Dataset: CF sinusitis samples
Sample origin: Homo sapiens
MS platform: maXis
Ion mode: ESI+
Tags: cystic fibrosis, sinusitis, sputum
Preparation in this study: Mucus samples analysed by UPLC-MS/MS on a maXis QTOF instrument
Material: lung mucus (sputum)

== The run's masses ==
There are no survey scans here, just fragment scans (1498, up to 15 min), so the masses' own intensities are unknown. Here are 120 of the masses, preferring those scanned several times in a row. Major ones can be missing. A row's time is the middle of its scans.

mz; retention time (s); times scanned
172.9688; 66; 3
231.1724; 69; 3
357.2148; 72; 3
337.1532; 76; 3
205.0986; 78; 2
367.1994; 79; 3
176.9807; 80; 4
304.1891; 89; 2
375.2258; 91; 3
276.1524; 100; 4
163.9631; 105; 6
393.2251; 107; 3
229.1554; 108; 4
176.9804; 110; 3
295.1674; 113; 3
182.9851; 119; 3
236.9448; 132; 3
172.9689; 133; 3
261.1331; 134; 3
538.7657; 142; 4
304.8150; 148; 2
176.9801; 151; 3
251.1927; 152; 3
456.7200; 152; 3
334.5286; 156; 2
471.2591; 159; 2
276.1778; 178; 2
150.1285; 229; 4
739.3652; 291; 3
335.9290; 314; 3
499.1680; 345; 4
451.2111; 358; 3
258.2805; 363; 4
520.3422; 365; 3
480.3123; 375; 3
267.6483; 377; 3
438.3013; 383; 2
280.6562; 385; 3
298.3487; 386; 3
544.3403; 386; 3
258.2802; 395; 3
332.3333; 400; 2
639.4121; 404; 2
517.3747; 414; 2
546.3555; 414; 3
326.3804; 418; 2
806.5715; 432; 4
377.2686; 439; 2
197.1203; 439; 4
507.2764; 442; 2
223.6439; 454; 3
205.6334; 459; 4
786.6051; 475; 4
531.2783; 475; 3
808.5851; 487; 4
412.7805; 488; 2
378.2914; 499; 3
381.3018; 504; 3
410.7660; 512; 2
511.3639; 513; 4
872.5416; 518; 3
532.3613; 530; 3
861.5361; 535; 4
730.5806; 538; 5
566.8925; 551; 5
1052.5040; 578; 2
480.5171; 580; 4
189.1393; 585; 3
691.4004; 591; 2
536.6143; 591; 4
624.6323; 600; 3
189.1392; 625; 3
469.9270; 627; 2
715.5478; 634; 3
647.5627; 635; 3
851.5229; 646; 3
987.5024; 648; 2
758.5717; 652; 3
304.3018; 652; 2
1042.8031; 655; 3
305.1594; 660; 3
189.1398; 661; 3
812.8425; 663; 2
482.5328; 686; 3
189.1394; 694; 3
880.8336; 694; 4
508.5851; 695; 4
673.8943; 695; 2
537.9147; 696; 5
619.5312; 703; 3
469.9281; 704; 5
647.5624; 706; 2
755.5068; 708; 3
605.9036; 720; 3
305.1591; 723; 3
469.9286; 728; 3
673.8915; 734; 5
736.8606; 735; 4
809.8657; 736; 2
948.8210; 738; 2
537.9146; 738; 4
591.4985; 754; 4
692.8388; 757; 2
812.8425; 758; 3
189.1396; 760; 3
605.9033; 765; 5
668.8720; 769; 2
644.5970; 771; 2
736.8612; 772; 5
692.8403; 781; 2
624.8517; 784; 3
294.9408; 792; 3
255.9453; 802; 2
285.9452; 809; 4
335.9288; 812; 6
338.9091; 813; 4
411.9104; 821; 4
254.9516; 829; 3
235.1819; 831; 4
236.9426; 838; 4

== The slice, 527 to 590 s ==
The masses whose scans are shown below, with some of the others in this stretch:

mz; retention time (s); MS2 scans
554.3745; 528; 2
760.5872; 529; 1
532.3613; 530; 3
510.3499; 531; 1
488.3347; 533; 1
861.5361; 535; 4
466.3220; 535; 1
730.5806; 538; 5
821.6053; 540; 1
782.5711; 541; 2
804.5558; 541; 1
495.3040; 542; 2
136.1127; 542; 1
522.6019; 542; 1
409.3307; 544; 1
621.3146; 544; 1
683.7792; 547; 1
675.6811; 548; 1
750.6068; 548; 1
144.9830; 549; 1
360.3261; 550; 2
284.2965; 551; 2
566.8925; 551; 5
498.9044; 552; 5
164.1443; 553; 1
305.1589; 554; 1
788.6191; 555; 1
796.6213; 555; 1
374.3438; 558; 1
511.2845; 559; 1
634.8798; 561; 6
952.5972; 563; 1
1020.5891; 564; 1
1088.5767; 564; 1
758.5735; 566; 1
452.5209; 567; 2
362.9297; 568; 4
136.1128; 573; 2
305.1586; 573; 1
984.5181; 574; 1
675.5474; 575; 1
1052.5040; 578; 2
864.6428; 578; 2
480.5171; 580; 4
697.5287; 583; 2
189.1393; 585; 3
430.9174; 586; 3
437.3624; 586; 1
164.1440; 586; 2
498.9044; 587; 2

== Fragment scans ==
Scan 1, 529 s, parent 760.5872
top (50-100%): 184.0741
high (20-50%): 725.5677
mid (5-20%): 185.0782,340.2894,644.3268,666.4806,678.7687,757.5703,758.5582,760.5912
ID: PC 34:1, C42H82NO8P, [M+H]+; phosphatidylcholine by its class-specific fragments.
Peaks:
  184.0741 C5H15NO4P+
  760.5912 C42H83NO8P+ (precursor)

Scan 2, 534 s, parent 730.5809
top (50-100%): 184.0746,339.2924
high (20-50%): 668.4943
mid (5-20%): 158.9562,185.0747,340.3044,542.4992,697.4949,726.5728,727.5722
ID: The ion is C41H81NO7P+.

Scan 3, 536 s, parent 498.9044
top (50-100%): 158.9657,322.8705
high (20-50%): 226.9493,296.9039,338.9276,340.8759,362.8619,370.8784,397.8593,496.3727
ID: Reads as salt cluster ion. (p = 0.65)

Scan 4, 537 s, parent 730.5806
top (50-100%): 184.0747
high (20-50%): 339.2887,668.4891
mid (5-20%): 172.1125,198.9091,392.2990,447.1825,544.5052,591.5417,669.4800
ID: Ion formula probably C41H81NO7P+. (p = 0.82). Class: Glycerophospholipids.
Peaks:
  172.1125 C12H14N+
  184.0747 C5H15NO4P+
  392.2990 C27H38NO+
  544.5052 C40H64+•

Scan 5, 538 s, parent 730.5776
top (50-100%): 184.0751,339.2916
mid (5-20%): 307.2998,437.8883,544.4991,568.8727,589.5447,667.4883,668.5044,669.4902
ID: Ion formula probably C41H81NO7P+.
Peaks:
  184.0751 C5H15NO4P+
  307.2998 C21H39O+
  339.2916 C21H39O3+
  668.5044 C38H71NO6P+

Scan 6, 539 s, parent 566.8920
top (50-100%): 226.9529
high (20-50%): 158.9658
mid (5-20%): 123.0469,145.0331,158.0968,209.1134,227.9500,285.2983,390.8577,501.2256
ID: Precursor loses C6H8O6 to 390.8577. No formula scored well. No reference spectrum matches.

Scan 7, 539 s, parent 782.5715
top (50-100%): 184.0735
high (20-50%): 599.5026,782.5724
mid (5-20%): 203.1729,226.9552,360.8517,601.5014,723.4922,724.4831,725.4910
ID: Ion formula probably C42H82NNaO8P+. (p = 0.85). Class: Glycerophospholipids.
Peaks:
  599.5026 C37H68NaO4+ (C5H14NO4P lost)
  782.5724 C42H82NNaO8P+ (precursor)

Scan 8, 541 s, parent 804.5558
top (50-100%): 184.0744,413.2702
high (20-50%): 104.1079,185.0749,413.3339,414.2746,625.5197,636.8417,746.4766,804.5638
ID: Tentatively the lipid PC 38:7 (C46H78NO8P, [M+H]+). This scan alone may not settle the call. (p = 0.63).
Peaks:
  104.1079 C5H14NO+
  184.0744 C5H15NO4P+
  746.4766 C42H69NO8P+ (C4H10 lost)
  804.5638 C46H79NO8P+ (precursor)

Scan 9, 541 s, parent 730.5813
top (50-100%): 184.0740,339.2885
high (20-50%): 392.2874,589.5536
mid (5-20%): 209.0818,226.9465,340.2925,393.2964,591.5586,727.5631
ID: Ion formula probably C41H81NO7P+.

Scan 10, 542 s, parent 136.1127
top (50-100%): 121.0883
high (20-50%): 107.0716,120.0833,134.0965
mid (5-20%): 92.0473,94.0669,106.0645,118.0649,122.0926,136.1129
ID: The ion is C9H14N+. This scan alone may not settle the call.

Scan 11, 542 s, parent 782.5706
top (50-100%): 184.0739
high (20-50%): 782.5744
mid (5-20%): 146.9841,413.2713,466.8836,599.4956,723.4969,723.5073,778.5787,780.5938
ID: Ion formula probably C42H82NNaO8P+. (p = 0.58). Class: Glycerophospholipids.
Peaks:
  146.9841 C4H4O4P+
  413.2713 C26H37O4+
  723.4969 C39H73NaO8P+ (C3H9N lost)
  782.5744 C42H82NNaO8P+ (precursor)

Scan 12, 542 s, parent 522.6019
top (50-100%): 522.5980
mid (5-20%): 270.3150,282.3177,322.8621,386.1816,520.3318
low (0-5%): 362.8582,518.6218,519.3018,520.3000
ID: Ion formula probably C36H76N+. This scan alone may not settle the call.

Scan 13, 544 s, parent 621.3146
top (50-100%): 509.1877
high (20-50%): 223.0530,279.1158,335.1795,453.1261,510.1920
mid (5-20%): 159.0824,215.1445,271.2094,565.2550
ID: Ion C33H51O7P2+, likely [M+H]+ of C33H50O7P2; structure open. (p = 0.91). Class: Benzene and substituted derivatives.
Peaks:
  215.1445 C15H19O+
  223.0530 C11H12O3P+
  279.1158 C15H20O3P+
  453.1261 C21H27O7P2+ (C12H24 lost)
  509.1877 C25H35O7P2+ (C8H16 lost)

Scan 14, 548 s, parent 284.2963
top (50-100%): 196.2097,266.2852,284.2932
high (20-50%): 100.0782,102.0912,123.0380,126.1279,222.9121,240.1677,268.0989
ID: Precursor loses H2O to 266.2852. No formula scored well. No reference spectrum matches.

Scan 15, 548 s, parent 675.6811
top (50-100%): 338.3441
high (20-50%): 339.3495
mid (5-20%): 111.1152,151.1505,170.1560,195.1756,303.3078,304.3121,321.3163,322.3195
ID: The ion is C44H87N2O2+. (p = 0.99). Class: Fatty Acyls.
Peaks:
  195.1756 C13H23O+
  303.3078 C22H39+
  321.3163 C22H41O+
  338.3441 C22H44NO+

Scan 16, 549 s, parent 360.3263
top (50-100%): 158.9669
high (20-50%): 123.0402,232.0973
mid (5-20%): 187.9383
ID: The ion is C22H43NNaO+. This ion alone may not settle the call. Much of the strong signal is not assigned to this ion.

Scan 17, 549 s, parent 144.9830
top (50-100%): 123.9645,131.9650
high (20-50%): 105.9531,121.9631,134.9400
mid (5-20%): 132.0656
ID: Reads as inorganic or metal-containing ion. (p = 0.80)

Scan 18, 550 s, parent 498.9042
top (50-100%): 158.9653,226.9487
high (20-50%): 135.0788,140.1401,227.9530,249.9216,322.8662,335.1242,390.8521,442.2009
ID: Reads as salt cluster ion. This scan alone may not settle the call. (p = 0.67)

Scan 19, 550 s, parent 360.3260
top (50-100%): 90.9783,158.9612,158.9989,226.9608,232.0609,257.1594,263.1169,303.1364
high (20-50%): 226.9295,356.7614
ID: Ion formula probably C22H43NNaO+. This ion alone may not settle the call. Much of the strong signal is not assigned to this ion.

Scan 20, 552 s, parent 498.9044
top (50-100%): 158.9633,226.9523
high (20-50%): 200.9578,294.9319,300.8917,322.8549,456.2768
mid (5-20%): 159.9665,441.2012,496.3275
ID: Reads as salt cluster ion. (p = 0.65)

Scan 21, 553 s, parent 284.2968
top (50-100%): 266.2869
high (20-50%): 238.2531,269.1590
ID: Ion C18H38NO+, likely [M+H]+ of C18H37NO; structure open. (p = 0.75).
Peaks:
  238.2531 C16H32N+ (C2H6O lost)
  266.2869 C18H36N+ (H2O lost)

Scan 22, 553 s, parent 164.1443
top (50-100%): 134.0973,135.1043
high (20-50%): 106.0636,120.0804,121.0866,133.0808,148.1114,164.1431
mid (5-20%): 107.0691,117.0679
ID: The ion is C11H18N+. This scan alone may not settle the call.

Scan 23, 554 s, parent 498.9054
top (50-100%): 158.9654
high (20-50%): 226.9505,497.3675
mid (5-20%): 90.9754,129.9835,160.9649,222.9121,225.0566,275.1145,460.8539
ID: Reads as salt cluster ion. (p = 0.65)

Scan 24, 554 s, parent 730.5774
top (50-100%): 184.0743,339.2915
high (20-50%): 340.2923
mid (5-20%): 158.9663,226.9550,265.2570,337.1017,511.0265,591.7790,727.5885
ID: Ion formula probably C41H81NO7P+. (p = 0.57). Class: Glycerophospholipids.
Peaks:
  184.0743 C5H15NO4P+
  339.2915 C21H39O3+

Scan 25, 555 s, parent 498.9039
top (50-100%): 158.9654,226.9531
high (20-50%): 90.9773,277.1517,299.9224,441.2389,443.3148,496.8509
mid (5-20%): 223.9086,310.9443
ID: Reads as salt cluster ion. (p = 0.65)

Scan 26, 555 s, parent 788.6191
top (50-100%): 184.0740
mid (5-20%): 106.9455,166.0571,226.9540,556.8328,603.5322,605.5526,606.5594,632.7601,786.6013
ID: Lipid: PC 36:1 (C44H86NO8P, [M+H]+).
Peaks:
  184.0740 C5H15NO4P+
  605.5526 C39H73O4+ (C5H14NO4P lost)
  606.5594 C35H77NO4P+ (C9H10O4 lost)

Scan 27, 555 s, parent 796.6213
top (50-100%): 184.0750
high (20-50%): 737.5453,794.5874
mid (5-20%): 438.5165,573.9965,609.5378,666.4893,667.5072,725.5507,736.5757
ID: Ion formula probably C44H88NNaO7P+. This ion alone may not settle the call. (p = 0.85).
Peaks:
  666.4893 C36H70NNaO6P+ (C8H18O lost)
  667.5072 C37H73NaO6P+ (C7H15NO lost)
  725.5507 C40H79NaO7P+ (C4H9N lost)
  737.5453 C41H79NaO7P+ (C3H9N lost)

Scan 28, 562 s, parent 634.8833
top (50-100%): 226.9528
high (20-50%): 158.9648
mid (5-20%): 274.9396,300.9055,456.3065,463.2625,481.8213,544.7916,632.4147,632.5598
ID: Reads as inorganic or metal-containing ion. (p = 0.65)

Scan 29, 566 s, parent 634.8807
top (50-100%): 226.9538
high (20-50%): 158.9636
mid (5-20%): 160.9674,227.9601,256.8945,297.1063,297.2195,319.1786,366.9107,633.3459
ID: Reads as salt cluster ion. (p = 0.65)

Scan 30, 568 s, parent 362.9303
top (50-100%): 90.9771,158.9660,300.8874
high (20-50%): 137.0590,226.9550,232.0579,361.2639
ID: Reads as inorganic or metal-containing ion. (p = 0.65)

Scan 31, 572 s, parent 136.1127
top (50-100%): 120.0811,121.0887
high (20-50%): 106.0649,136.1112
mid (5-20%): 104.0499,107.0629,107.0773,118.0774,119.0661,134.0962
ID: The ion is C9H14N+. This scan alone may not settle the call. (p = 0.97).
Peaks:
  106.0649 C7H8N+ (C2H6 lost)
  120.0811 C8H10N+ (CH4 lost)
  121.0887 C8H11N+•
  136.1112 C9H14N+ (precursor)

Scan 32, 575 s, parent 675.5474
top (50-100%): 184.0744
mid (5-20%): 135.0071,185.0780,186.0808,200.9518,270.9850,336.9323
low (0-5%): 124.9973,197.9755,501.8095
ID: SM 32:1;O2, C37H75N2O6P, [M+H]+; sphingomyelin by its class-specific fragments.
Peaks:
  184.0744 C5H15NO4P+

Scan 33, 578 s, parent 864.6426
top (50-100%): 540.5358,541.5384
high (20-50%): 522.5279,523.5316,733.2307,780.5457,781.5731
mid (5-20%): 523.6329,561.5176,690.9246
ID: Ion formula probably C46H90NO13+. This scan alone may not settle the call.

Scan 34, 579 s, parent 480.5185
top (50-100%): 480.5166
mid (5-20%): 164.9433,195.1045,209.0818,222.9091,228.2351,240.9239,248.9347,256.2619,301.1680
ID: Ion formula probably C32H66NO+. This scan alone may not settle the call.

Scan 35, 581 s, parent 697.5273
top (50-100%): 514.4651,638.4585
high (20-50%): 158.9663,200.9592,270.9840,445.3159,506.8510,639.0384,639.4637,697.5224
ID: Ion formula probably C37H75N2NaO6P+. This scan alone may not settle the call.

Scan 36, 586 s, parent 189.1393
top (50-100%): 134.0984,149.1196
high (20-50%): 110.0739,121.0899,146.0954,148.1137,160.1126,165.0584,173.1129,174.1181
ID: The ion is C12H17N2+. This scan alone may not settle the call. Much of the strong signal is not assigned to this ion.

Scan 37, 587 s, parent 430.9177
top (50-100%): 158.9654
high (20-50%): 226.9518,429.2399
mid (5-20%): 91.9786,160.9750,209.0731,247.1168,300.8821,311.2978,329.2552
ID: Reads as salt cluster ion. This scan alone may not settle the call. (p = 0.78)

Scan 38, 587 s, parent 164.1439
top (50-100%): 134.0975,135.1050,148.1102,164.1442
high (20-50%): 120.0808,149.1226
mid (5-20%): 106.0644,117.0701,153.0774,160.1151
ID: The ion is C11H18N+. This scan alone may not settle the call.

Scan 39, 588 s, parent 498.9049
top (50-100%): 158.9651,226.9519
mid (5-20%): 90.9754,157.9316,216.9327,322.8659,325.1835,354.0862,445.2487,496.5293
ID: Reads as salt cluster ion. (p = 0.65)

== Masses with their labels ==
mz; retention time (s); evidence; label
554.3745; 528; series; probably an ethoxylated polymer, in a series with steps of C2H4O
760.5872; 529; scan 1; PC 34:1, C42H82NO8P [M+H]+
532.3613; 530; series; probably an ethoxylated polymer, in a series with steps of C2H4O
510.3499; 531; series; probably an ethoxylated polymer, in a series with steps of C2H4O
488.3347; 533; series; probably an ethoxylated polymer, in a series with steps of C2H4O
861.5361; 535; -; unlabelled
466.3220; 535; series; probably an ethoxylated polymer, in a series with steps of C2H4O
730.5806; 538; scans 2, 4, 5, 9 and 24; probably C41H81NO7P+
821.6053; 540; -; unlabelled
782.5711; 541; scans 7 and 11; tentatively C42H82NNaO8P+
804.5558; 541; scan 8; tentatively PC 38:7, C46H78NO8P [M+H]+
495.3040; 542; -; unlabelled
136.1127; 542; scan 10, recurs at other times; probably C9H14N+ (perhaps background, or a peak's tail)
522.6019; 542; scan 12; tentatively C36H76N+
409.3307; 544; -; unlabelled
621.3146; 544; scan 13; probably C33H50O7P2 [M+H]+
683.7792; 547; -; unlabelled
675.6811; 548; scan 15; C44H87N2O2+
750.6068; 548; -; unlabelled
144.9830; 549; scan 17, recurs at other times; probably an inorganic or metal-containing ion (perhaps background, or a peak's tail)
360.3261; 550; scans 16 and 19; probably C22H43NNaO+ (the spectrum may be mixed)
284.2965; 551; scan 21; probably C18H37NO [M+H]+
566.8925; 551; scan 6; unlabelled
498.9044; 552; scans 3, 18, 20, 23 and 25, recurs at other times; probably a salt cluster ion (perhaps background, or a peak's tail)
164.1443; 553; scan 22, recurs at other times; probably C11H18N+ (perhaps background, or a peak's tail)
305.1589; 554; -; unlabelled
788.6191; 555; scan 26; PC 36:1, C44H86NO8P [M+H]+
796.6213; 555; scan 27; tentatively C44H88NNaO7P+
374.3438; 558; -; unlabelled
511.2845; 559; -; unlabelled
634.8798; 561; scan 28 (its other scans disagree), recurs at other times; probably an inorganic or metal-containing ion (perhaps background, or a peak's tail)
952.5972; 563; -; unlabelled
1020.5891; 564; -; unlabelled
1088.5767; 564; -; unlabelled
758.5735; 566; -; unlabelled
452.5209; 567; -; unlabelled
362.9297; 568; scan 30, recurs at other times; probably an inorganic or metal-containing ion (perhaps background, or a peak's tail)
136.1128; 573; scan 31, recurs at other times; probably C9H14N+ (perhaps background, or a peak's tail)
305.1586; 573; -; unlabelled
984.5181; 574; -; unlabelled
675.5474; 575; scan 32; SM 32:1;O2, C37H75N2O6P [M+H]+
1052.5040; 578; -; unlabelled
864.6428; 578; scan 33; tentatively C46H90NO13+
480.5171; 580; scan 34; tentatively C32H66NO+
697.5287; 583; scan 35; tentatively C37H75N2NaO6P+
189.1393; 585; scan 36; probably C12H17N2+ (the spectrum may be mixed)
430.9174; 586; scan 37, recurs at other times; probably a salt cluster ion (perhaps background, or a peak's tail)
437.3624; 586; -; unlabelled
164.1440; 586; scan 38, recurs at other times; probably C11H18N+ (perhaps background, or a peak's tail)
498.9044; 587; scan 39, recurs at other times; probably a salt cluster ion (perhaps background, or a peak's tail)